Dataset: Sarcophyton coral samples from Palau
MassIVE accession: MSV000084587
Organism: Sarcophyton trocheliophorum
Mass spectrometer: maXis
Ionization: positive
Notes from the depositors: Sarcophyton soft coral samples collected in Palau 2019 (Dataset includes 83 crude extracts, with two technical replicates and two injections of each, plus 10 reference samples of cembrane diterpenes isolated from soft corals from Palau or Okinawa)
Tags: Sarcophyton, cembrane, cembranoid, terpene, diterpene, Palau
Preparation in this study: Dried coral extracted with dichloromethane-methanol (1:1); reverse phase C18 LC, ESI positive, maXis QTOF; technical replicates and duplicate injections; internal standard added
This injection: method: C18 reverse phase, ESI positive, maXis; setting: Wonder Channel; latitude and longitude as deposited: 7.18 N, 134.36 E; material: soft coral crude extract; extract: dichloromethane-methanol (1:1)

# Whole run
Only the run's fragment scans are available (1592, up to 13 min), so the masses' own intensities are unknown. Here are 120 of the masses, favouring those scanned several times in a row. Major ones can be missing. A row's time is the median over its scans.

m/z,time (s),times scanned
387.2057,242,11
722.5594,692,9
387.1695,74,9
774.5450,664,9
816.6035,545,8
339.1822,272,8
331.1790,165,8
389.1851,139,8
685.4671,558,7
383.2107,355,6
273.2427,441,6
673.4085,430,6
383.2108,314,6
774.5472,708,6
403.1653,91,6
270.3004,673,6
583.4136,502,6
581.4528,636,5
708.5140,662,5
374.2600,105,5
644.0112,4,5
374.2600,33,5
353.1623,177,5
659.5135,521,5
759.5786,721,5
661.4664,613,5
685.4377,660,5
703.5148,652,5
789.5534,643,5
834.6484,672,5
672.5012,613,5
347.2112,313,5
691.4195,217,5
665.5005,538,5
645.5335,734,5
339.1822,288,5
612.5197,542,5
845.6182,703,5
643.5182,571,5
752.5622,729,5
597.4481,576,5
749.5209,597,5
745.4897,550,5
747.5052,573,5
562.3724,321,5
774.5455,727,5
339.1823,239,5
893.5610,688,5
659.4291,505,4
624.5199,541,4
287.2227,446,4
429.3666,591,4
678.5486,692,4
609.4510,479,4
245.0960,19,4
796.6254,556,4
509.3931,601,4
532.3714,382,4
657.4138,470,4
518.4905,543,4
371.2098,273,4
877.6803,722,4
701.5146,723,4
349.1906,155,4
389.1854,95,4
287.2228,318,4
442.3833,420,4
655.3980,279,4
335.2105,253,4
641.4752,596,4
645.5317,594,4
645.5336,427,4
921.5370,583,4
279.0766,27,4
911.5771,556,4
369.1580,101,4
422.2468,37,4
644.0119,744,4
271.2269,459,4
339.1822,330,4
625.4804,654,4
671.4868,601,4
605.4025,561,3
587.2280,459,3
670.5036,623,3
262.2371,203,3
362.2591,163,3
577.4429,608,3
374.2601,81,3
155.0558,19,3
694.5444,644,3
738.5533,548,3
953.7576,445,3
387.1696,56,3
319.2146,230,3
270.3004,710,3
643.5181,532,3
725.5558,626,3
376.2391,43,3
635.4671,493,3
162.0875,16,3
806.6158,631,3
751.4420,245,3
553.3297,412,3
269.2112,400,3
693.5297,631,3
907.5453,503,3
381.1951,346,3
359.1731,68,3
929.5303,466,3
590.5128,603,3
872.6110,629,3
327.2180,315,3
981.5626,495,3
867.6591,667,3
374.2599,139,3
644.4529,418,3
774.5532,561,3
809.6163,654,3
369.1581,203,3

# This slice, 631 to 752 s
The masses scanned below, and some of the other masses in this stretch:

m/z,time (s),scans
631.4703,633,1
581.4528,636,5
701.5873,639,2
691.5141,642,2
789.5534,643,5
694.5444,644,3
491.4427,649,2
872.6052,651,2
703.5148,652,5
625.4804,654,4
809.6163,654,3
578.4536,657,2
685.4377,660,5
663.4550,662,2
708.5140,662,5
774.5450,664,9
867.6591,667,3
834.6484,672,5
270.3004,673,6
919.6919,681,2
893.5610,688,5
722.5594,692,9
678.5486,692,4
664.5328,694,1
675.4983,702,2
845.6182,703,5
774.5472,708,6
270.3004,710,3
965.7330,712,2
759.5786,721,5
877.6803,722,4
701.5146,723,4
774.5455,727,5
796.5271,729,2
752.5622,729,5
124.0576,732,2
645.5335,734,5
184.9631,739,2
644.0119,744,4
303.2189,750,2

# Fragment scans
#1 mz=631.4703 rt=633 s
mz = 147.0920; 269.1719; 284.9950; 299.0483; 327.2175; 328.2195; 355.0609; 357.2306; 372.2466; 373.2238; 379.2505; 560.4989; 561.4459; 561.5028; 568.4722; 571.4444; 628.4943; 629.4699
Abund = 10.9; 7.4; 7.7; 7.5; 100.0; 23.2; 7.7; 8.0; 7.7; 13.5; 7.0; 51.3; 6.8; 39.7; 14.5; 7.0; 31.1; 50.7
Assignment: No formula scored well. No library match.

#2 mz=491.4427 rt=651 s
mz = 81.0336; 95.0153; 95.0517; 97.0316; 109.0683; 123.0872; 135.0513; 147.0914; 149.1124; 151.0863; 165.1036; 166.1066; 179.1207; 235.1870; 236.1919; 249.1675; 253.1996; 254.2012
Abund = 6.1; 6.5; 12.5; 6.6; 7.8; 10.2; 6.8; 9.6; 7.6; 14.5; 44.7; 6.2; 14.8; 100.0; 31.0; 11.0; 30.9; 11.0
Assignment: Fragments with one fitting formula: 151.0863 C8H11N2O+, 81.0336 C5H5O+. No formula scored well. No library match.

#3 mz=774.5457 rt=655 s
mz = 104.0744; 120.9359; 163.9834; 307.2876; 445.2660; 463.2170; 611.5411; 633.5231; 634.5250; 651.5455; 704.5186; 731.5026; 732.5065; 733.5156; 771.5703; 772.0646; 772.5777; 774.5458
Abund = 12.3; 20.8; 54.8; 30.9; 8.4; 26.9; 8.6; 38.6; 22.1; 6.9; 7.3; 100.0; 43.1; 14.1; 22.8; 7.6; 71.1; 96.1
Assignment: Best ion formula, uncertain: C45H77NO7P+. This scan alone may not settle the call.
Fragment ions:
611.5411: C41H71O3+
633.5231: C43H69O3+
731.5026: C43H72O7P+
733.5156: C43H74O7P+
774.5458: C45H77NO7P+ (precursor)

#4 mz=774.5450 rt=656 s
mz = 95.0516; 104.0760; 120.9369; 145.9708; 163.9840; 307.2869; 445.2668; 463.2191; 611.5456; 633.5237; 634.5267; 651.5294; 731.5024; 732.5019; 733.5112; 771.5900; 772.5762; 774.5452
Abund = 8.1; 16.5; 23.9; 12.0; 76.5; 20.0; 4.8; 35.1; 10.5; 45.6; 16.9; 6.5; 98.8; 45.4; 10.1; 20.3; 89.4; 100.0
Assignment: Best ion formula, uncertain: C45H77NO7P+. This scan alone may not settle the call.

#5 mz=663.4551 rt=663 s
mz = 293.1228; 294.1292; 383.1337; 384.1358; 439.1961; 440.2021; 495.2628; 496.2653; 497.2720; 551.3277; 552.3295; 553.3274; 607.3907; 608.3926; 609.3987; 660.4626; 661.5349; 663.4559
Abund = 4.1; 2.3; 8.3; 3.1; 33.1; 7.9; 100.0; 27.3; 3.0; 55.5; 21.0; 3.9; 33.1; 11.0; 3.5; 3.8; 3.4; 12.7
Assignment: The ion is C42H64O4P+. This scan alone may not settle the call.

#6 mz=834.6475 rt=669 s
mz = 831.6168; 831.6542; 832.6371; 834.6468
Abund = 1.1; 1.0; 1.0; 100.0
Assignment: Best ion formula, uncertain: C47H89NNaO9+. Another ion of the same compound would help confirm this.

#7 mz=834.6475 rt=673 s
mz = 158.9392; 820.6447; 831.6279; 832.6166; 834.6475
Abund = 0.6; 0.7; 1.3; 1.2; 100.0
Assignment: Best ion formula, uncertain: C47H89NNaO9+. Another ion of the same compound would help confirm this.

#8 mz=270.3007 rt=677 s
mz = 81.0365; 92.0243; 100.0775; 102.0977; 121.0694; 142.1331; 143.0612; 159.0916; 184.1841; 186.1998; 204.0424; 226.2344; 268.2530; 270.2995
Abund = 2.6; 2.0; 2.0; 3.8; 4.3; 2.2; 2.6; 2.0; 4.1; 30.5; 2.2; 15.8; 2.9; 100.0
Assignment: No formula scored well. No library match.

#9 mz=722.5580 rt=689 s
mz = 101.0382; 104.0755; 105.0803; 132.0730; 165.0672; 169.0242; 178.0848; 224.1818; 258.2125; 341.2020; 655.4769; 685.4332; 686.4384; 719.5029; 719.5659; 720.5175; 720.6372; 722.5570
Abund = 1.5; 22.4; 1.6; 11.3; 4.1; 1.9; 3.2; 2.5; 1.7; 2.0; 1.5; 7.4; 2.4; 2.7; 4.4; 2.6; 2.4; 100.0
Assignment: Fragments with one fitting formula: 169.0242 C6H5N2O4+, 101.0382 C8H5+. No formula scored well. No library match.

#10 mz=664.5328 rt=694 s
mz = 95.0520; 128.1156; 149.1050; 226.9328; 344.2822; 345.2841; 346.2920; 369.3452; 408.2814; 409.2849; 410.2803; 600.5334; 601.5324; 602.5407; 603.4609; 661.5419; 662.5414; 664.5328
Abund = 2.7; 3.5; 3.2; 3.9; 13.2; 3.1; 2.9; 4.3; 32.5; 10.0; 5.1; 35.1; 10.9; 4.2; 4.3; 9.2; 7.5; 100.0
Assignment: No formula scored well. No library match.

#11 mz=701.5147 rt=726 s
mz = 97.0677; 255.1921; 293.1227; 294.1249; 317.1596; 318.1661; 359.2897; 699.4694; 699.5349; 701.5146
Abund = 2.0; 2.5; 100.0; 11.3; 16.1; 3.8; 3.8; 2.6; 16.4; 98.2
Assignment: Candidate ion formulas, none certain: C38H73N2O7S+ 0.18. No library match.

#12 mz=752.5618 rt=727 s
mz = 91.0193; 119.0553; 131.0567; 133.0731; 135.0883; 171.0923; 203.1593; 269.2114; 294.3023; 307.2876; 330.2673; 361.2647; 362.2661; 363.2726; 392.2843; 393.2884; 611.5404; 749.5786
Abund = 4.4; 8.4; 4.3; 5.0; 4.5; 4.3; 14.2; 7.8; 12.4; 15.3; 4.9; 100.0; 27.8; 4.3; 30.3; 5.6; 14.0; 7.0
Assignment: A weak lead: PE O-38:5, C43H78NO7P, [M+H]+. This scan alone may not settle the call.
Fragment ions:
269.2114: C16H29O3+
611.5404: C41H71O3+

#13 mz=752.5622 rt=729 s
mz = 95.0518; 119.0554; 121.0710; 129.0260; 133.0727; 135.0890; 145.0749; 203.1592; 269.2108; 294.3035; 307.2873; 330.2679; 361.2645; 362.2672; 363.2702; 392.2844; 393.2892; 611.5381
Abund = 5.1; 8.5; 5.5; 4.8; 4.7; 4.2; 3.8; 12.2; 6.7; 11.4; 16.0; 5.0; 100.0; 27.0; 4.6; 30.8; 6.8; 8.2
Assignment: A weak lead: PE O-38:5, C43H78NO7P, [M+H]+. This scan alone may not settle the call.
Fragment ions:
269.2108: C16H29O3+
611.5381: C41H71O3+

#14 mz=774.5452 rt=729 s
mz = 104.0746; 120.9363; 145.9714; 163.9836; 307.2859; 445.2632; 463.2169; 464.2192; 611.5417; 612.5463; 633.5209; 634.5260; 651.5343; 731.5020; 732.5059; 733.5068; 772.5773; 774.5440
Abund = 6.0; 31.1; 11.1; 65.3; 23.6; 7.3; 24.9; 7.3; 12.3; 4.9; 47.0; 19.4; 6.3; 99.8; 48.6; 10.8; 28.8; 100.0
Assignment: Elutes with scan 12, and together they fit one molecule, C43H78NO7P, as [M+H]+ there and [M+Na]+ here. So this ion is probably C43H78NNaO7P+.

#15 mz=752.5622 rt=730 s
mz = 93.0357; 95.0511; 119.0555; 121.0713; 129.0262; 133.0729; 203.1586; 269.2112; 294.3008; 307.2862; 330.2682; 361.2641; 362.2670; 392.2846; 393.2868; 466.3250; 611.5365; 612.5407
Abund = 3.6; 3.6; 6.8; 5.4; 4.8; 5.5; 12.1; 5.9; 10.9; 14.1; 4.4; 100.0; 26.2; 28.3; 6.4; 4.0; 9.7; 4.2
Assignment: The ion is C43H79NO7P+. This scan alone may not settle the call.

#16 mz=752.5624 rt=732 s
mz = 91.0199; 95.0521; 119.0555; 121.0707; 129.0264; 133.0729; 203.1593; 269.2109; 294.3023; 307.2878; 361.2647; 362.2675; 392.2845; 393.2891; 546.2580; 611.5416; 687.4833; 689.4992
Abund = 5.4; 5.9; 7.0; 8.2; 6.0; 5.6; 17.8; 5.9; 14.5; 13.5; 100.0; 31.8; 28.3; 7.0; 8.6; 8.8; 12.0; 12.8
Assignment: A weak lead: PE O-38:5, C43H78NO7P, [M+H]+. This scan alone may not settle the call.
Fragment ions:
269.2109: C16H29O3+
611.5416: C41H71O3+

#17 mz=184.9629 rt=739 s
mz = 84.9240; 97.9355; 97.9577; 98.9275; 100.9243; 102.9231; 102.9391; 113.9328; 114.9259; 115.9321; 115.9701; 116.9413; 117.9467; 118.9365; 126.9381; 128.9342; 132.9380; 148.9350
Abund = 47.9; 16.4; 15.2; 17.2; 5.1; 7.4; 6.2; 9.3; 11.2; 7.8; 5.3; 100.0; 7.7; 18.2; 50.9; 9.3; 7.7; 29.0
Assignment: Reads as inorganic or metal-containing ion.

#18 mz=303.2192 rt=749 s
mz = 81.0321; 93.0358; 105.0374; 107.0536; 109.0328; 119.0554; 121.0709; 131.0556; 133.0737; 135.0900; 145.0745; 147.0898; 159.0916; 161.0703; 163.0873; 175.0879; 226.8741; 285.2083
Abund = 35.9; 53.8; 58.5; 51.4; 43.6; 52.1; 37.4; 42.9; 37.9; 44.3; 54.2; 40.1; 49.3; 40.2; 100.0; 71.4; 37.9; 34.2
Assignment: Losses from the precursor: H2O to 285.2083. No formula scored well. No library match.

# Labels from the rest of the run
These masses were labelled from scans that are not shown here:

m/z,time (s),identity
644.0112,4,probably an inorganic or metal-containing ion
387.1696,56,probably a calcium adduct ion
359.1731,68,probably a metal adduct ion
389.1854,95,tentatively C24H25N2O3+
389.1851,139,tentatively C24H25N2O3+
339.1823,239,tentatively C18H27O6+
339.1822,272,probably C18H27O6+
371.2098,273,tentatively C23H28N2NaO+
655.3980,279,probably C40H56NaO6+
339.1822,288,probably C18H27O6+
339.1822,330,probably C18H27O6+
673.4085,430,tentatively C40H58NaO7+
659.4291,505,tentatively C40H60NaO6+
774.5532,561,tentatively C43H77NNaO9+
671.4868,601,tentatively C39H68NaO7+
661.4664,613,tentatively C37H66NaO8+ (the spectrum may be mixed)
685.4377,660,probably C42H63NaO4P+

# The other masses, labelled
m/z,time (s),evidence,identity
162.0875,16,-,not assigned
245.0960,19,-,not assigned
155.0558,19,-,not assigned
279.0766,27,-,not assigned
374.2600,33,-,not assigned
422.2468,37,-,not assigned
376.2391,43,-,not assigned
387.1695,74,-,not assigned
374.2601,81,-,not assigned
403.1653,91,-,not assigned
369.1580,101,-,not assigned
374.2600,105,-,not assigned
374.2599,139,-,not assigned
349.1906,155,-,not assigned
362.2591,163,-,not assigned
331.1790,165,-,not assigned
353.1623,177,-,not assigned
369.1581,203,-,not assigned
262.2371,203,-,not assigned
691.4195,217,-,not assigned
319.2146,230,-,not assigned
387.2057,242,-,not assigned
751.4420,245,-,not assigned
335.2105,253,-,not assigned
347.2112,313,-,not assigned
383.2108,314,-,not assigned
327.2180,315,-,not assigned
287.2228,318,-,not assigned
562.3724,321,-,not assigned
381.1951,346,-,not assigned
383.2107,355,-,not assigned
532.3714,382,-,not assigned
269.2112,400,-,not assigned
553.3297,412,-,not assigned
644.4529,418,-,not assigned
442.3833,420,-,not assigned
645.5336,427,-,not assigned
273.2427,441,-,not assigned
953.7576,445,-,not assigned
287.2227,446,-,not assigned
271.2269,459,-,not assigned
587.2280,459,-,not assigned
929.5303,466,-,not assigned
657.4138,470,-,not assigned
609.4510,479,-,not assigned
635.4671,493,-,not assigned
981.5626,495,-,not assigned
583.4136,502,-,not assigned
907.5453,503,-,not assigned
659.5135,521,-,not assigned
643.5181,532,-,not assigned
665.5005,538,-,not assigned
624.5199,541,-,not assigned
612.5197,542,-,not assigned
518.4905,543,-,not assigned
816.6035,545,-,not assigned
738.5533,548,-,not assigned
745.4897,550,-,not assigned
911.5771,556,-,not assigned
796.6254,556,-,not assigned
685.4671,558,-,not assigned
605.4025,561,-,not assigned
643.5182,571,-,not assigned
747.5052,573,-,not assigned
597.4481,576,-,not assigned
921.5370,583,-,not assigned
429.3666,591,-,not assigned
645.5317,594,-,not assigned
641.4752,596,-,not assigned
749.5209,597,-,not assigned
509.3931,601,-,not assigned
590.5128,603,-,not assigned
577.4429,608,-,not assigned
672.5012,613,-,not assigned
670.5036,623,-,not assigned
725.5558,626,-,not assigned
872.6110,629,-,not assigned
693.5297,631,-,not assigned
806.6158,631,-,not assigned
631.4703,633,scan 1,not assigned
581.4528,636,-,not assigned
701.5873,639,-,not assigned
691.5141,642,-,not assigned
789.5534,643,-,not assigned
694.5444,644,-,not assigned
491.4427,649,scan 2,not assigned
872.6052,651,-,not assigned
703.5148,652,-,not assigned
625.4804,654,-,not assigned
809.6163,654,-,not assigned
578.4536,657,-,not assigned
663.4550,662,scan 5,probably C42H64O4P+
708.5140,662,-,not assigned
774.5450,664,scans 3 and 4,tentatively C45H77NO7P+
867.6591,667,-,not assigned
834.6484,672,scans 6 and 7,tentatively C47H89NNaO9+
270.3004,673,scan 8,not assigned
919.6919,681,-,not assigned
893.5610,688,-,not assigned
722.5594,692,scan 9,not assigned
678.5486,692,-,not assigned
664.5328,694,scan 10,not assigned
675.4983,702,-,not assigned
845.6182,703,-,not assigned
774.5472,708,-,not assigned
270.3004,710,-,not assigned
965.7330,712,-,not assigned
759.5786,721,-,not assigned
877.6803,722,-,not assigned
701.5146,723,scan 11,not assigned
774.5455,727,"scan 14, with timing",probably [M+Na]+ of the molecule that gives 752.5622 (tentatively PE O-38:5)
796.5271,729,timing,probably [M+2Na-H]+ of the molecule that gives 752.5622 (tentatively PE O-38:5)
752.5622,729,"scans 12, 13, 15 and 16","tentatively PE O-38:5, C43H78NO7P [M+H]+"
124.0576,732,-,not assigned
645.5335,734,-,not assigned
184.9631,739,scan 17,probably an inorganic or metal-containing ion
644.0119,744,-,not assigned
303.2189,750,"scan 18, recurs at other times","not assigned (perhaps background, or a peak's tail)"

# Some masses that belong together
- At 729 s, 3 masses probably come from one molecule, tentatively PE O-38:5 (C43H78NO7P): 752.5622 [M+H]+, 774.5455 [M+Na]+ and 796.5271 [M+2Na-H]+.